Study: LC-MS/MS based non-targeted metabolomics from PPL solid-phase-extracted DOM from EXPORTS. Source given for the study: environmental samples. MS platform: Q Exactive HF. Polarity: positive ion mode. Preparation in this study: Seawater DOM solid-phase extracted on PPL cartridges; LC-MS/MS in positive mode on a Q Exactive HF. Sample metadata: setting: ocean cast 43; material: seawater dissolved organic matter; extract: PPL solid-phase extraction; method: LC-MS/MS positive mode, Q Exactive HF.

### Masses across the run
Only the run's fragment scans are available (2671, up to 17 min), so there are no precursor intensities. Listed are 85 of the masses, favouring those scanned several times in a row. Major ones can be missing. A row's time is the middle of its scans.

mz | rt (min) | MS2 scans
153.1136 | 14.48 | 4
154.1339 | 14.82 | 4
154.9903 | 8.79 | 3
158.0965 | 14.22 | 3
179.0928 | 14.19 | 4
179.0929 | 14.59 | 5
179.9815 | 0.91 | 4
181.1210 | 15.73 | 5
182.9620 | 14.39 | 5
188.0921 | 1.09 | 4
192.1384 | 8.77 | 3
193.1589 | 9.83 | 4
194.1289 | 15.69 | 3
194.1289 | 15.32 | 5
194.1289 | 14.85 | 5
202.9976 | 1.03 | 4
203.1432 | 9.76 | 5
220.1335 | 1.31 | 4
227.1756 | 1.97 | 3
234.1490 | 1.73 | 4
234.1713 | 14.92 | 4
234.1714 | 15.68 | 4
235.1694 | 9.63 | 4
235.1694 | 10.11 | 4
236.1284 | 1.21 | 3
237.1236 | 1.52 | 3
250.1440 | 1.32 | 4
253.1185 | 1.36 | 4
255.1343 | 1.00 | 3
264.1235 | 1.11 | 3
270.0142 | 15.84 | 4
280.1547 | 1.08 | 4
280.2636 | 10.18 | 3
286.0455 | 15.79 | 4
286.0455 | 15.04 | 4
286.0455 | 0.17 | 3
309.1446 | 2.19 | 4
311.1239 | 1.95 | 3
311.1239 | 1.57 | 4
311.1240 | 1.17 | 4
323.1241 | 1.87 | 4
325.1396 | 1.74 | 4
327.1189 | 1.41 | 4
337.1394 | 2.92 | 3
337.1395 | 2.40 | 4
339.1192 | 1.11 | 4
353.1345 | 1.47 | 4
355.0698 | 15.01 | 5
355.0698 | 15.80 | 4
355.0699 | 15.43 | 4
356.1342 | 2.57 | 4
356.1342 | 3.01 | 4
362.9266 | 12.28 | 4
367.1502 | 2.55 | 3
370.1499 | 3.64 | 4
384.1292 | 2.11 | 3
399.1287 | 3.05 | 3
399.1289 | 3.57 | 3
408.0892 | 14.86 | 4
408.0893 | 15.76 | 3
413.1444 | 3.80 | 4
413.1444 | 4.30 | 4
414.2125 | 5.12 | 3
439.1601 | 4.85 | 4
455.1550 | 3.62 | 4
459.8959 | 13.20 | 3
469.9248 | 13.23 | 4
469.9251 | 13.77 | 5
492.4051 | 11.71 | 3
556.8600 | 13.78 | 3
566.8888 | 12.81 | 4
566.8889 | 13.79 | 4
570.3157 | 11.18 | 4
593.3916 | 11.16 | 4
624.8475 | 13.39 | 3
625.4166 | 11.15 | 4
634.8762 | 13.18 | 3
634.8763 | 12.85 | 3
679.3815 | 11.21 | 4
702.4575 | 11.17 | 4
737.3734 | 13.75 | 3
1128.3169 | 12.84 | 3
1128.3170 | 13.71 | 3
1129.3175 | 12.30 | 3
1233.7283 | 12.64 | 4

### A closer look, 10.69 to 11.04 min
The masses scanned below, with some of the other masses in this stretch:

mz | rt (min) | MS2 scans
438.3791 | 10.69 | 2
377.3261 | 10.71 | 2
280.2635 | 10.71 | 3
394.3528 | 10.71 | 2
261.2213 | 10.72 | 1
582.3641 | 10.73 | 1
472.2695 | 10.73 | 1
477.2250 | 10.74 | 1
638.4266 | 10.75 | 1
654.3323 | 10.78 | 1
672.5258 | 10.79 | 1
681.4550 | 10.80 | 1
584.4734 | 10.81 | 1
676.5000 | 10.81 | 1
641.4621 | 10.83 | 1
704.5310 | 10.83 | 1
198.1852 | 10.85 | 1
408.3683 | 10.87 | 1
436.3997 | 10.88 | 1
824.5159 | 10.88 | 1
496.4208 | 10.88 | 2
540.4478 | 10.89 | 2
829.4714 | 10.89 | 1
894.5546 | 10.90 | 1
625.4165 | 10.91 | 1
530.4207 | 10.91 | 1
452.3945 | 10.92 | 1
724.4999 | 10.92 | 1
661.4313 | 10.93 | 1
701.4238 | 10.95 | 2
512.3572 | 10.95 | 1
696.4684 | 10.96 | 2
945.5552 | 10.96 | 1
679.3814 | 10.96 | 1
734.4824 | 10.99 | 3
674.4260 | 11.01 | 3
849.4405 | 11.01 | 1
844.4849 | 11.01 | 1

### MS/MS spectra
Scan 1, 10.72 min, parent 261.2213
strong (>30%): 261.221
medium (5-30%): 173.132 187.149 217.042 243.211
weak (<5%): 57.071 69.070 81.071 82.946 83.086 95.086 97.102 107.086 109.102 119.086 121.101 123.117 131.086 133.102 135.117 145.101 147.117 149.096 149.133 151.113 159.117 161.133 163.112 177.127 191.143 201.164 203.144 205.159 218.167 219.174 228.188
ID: Ion formula C18H29O+; adduct and structure open. Estimated probability 0.99.
Assigned peaks:
- 57.071 C4H9+
- 69.070 C5H9+ (loss of C13H20O)
- 81.071 C6H9+ (loss of C12H20O)
- 83.086 C6H11+ (loss of C12H18O)
- 95.086 C7H11+ (loss of C11H18O)
- 97.102 C7H13+ (loss of C11H16O)
- 107.086 C8H11+ (loss of C10H18O)
- 109.102 C8H13+ (loss of C10H16O)
- 119.086 C9H11+ (loss of C9H18O)
- 121.101 C9H13+ (loss of C9H16O)
- 123.117 C9H15+ (loss of C9H14O)
- 131.086 C10H11+ (loss of C8H18O)
- 133.102 C10H13+ (loss of C8H16O)
- 135.117 C10H15+ (loss of C8H14O)
- 145.101 C11H13+ (loss of C7H16O)
- 147.117 C11H15+ (loss of C7H14O)
- 149.096 C10H13O+ (loss of C8H16)
- 149.133 C11H17+ (loss of C7H12O)
- 151.113 C10H15O+ (loss of C8H14)
- 159.117 C12H15+ (loss of C6H14O)
- 161.133 C12H17+ (loss of C6H12O)
- 163.112 C11H15O+ (loss of C7H14)
- 173.132 C13H17+ (loss of C5H12O)
- 177.127 C12H17O+ (loss of C6H12)
- 187.149 C14H19+ (loss of C4H10O)
- 191.143 C13H19O+ (loss of C5H10)
- 201.164 C15H21+ (loss of C3H8O)
- 203.144 C14H19O+ (loss of C4H10)
- 205.159 C14H21O+ (loss of C4H8)
- 218.167 C15H22O+•
- 228.188 C17H24+•
- 243.211 C18H27+ (loss of H2O)
- 261.221 C18H29O+ (precursor)

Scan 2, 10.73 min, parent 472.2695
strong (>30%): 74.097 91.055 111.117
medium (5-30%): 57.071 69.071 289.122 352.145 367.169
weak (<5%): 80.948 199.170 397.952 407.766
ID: Ion formula C27H38NO6+; adduct and structure open. Estimated probability 0.95. Likely class: Benzene and substituted derivatives.
Assigned peaks:
- 57.071 C4H9+
- 69.071 C5H9+
- 91.055 C7H7+
- 111.117 C8H15+
- 199.170 C12H23O2+

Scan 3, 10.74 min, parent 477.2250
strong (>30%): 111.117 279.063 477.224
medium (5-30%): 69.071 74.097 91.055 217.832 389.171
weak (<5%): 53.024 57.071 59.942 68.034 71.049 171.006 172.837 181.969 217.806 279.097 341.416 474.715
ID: Tentatively CC(C)C(=O)OCC(C)(C)C(OC(=O)c1ccccc1C(=O)OCc1ccccc1)C(C)C or a related isomer (C27H34O6, [M+Na]+). Estimated probability 0.51. Likely class: Benzene and substituted derivatives.
Assigned peaks:
- 57.071 C4H9+
- 69.071 C5H9+
- 71.049 C4H7O+
- 91.055 C7H7+
- 111.117 C8H15+
- 279.063 C15H12NaO4+ (loss of C12H22O2)
- 477.224 C27H34NaO6+ (precursor)

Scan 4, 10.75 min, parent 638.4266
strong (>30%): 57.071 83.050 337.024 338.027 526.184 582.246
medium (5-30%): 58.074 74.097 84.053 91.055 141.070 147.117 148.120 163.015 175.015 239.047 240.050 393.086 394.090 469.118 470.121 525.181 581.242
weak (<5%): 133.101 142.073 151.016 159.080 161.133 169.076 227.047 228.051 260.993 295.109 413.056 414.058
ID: Low-mass fragments fit 147.117 C11H15+, 141.070 C11H9+, 91.055 C7H7+, 83.050 C5H7O+, 74.097 C4H12N+. No confident formula. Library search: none.

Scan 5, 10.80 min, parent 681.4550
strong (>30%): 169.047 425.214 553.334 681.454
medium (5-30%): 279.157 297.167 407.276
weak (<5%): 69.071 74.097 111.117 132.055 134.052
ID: Ion formula C36H66NaO10+; adduct and structure open. This ion alone may not settle the call.

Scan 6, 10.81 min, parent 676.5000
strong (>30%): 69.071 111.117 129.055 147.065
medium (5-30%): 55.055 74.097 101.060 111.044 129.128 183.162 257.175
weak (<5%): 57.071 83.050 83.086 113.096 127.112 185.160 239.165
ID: C36H70NO10+; most likely C36H66O10 as [M+NH4]+. No structure assigned. Estimated probability 0.95.
Assigned peaks:
- 55.055 C4H7+
- 69.071 C5H9+
- 101.060 C5H9O2+
- 111.044 C6H7O2+
- 111.117 C8H15+
- 127.112 C8H15O+
- 129.055 C6H9O3+
- 129.128 C8H17O+
- 147.065 C6H11O4+
- 257.175 C14H25O4+

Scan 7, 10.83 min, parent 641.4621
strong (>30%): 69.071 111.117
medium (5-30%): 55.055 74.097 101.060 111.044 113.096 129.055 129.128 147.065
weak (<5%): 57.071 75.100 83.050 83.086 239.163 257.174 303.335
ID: Appears at about the same time as scan 6, and together they fit one molecule, C36H66O10, as [M+NH4]+ there and [M+H-H2O]+ here. From this scan alone: Low-mass fragments fit 129.128 C8H17O+, 129.055 C6H9O3+, 113.096 C7H13O+, 111.117 C8H15+, 111.044 C6H7O2+, 101.060 C5H9O2+, 74.097 C4H12N+, 69.071 C5H9+. No confident formula. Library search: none.

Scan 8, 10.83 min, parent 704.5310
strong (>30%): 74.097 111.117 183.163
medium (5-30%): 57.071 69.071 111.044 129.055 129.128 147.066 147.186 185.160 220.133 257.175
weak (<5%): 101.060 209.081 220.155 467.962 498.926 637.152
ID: Candidate ion formulas, none certain: C38H74NO10+ 0.78. The first would be C38H73NO10 as [M+H]+. Assuming C38H74NO10+: assigned product ions: 257.175 C14H25O4+, 220.155 C10H22NO4+, 220.133 C13H18NO2+, 147.066 C6H11O4+, 129.128 C8H17O+, 129.055 C6H9O3+, 111.117 C8H15+, 111.044 C6H7O2+, 101.060 C5H9O2+, 74.097 C4H12N+, 69.071 C5H9+, 57.071 C4H9+. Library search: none.

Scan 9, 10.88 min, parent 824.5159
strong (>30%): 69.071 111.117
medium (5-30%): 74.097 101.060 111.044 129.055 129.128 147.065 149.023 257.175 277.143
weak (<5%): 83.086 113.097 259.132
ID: Low-mass fragments fit 149.023 C8H5O3+, 147.065 C6H11O4+, 129.128 C8H17O+, 129.055 C6H9O3+, 111.117 C8H15+, 111.044 C6H7O2+, 101.060 C5H9O2+, 74.097 C4H12N+, 69.071 C5H9+. No confident formula. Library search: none.

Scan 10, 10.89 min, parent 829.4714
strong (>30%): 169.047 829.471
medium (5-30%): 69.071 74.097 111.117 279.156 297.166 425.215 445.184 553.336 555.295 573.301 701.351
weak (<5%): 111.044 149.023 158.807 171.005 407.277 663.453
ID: Low-mass fragments fit 111.117 C8H15+, 111.044 C6H7O2+, 74.097 C4H12N+. No confident formula. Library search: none.

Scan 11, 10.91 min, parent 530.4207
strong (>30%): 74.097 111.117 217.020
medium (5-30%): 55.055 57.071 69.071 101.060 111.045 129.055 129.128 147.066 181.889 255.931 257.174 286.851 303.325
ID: Tentative composition C33H56NO4+. Estimated probability 0.65.
Assigned peaks:
- 55.055 C4H7+
- 57.071 C4H9+
- 69.071 C5H9+
- 74.097 C4H12N+
- 101.060 C5H9O2+
- 111.045 C6H7O2+
- 111.117 C8H15+
- 129.055 C6H9O3+
- 129.128 C8H17O+
- 147.066 C6H11O4+

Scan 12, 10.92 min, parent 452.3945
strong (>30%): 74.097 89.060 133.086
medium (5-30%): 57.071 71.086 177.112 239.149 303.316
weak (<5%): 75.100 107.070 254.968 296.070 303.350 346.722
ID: Ion formula C24H54NO6+; adduct and structure open. Estimated probability 1.00. Likely class: Organooxygen compounds.
Assigned peaks:
- 57.071 C4H9+
- 71.086 C5H11+
- 107.070 C4H11O3+
- 239.149 C10H23O6+

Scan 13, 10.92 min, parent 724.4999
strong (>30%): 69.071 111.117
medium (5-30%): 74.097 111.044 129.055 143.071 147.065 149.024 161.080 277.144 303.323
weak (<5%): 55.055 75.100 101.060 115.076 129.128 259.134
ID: Candidate ion formulas, none certain: C40H70NO10+ 0.84. Assuming C40H70NO10+: assigned product ions: 277.144 C16H21O4+, 161.080 C7H13O4+, 149.024 C8H5O3+, 147.065 C6H11O4+, 143.071 C7H11O3+, 129.055 C6H9O3+, 111.117 C8H15+, 111.044 C6H7O2+, 74.097 C4H12N+, 69.071 C5H9+, 55.055 C4H7+. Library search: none.

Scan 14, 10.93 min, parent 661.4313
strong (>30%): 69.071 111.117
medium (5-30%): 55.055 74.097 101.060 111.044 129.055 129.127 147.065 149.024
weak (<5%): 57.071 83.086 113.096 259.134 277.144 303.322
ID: Tentative composition C38H61O9+. Estimated probability 0.77.
Assigned peaks:
- 55.055 C4H7+
- 69.071 C5H9+
- 83.086 C6H11+
- 101.060 C5H9O2+
- 111.044 C6H7O2+
- 111.117 C8H15+
- 129.055 C6H9O3+
- 129.127 C8H17O+
- 147.065 C6H11O4+
- 149.024 C8H5O3+

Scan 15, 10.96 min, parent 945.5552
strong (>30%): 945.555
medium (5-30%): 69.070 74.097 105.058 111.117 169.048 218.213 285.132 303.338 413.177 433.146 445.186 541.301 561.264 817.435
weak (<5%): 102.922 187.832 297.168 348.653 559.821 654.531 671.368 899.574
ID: Low-mass fragments fit 111.117 C8H15+, 74.097 C4H12N+, 69.070 C5H9+. No confident formula. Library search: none.

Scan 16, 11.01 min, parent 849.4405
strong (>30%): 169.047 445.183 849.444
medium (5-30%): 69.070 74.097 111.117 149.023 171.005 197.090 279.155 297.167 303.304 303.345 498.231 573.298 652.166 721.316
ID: Low-mass fragments fit 149.023 C8H5O3+, 111.117 C8H15+, 74.097 C4H12N+, 69.070 C5H9+. No confident formula. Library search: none.

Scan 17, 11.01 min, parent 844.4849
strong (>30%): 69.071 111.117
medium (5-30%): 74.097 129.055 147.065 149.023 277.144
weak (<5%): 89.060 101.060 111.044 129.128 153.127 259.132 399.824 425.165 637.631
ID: Low-mass fragments fit 111.117 C8H15+, 74.097 C4H12N+, 69.071 C5H9+. No confident formula. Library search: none.

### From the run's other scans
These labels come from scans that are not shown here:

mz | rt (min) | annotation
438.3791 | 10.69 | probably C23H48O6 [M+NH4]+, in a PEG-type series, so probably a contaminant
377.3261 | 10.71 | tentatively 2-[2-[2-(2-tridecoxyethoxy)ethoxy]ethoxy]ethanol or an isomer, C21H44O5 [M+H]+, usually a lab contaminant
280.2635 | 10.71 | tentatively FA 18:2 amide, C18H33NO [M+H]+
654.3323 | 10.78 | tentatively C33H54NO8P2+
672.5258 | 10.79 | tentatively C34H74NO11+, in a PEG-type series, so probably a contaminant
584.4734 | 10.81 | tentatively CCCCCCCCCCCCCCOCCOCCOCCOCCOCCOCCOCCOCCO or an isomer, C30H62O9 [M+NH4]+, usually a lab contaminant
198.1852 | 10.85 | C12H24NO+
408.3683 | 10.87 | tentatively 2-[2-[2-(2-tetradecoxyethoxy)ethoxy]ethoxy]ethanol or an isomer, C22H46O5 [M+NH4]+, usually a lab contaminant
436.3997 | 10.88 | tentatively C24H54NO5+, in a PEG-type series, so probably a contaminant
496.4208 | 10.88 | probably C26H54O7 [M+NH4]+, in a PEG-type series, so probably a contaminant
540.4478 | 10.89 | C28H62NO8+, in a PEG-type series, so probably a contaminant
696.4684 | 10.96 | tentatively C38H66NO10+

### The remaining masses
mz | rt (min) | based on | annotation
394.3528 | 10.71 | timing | probably [M+NH4]+ of the molecule that gives 377.3261 (C21H44O5), usually a lab contaminant
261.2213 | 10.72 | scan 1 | C18H29O+
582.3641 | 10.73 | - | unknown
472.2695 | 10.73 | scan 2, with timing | probably [M+NH4]+ of the molecule that gives 477.2250 (C27H34O6), usually a lab contaminant
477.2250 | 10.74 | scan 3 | tentatively CC(C)C(=O)OCC(C)(C)C(OC(=O)c1ccccc1C(=O)OCc1ccccc1)C(C)C or an isomer, C27H34O6 [M+Na]+, usually a lab contaminant
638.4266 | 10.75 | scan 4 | unknown
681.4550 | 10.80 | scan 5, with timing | probably [M+Na]+ of the molecule that gives 676.5000 (C36H66O10)
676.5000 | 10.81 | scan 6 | probably C36H66O10 [M+NH4]+
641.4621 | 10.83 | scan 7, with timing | probably [M+H-H2O]+ of the molecule that gives 676.5000 (C36H66O10)
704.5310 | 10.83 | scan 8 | unknown
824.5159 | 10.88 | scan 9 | unknown
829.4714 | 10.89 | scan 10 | unknown
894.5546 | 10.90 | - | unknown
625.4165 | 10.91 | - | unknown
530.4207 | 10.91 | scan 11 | tentatively C33H56NO4+
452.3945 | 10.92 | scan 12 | C24H54NO6+, in a PEG-type series, so probably a contaminant
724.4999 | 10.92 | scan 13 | unknown
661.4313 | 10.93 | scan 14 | tentatively C38H61O9+
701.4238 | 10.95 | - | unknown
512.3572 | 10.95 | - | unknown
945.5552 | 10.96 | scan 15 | unknown
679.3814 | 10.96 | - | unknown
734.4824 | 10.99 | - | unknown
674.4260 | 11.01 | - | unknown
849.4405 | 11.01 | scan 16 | unknown
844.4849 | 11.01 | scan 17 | unknown

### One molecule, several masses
- At 10.71 min, 2 masses probably come from one molecule, tentatively 2-[2-[2-(2-tridecoxyethoxy)ethoxy]ethoxy]ethanol or an isomer (C21H44O5), usually a lab contaminant: 377.3261 [M+H]+ and 394.3528 [M+NH4]+.
- At 10.74 min, 2 masses probably come from one molecule, tentatively CC(C)C(=O)OCC(C)(C)C(OC(=O)c1ccccc1C(=O)OCc1ccccc1)C(C)C or an isomer (C27H34O6), usually a lab contaminant: 477.2250 [M+Na]+ and 472.2695 [M+NH4]+.
- At 10.81 min, 3 masses probably come from one molecule, C36H66O10: 676.5000 [M+NH4]+, 681.4550 [M+Na]+ and 641.4621 [M+H-H2O]+.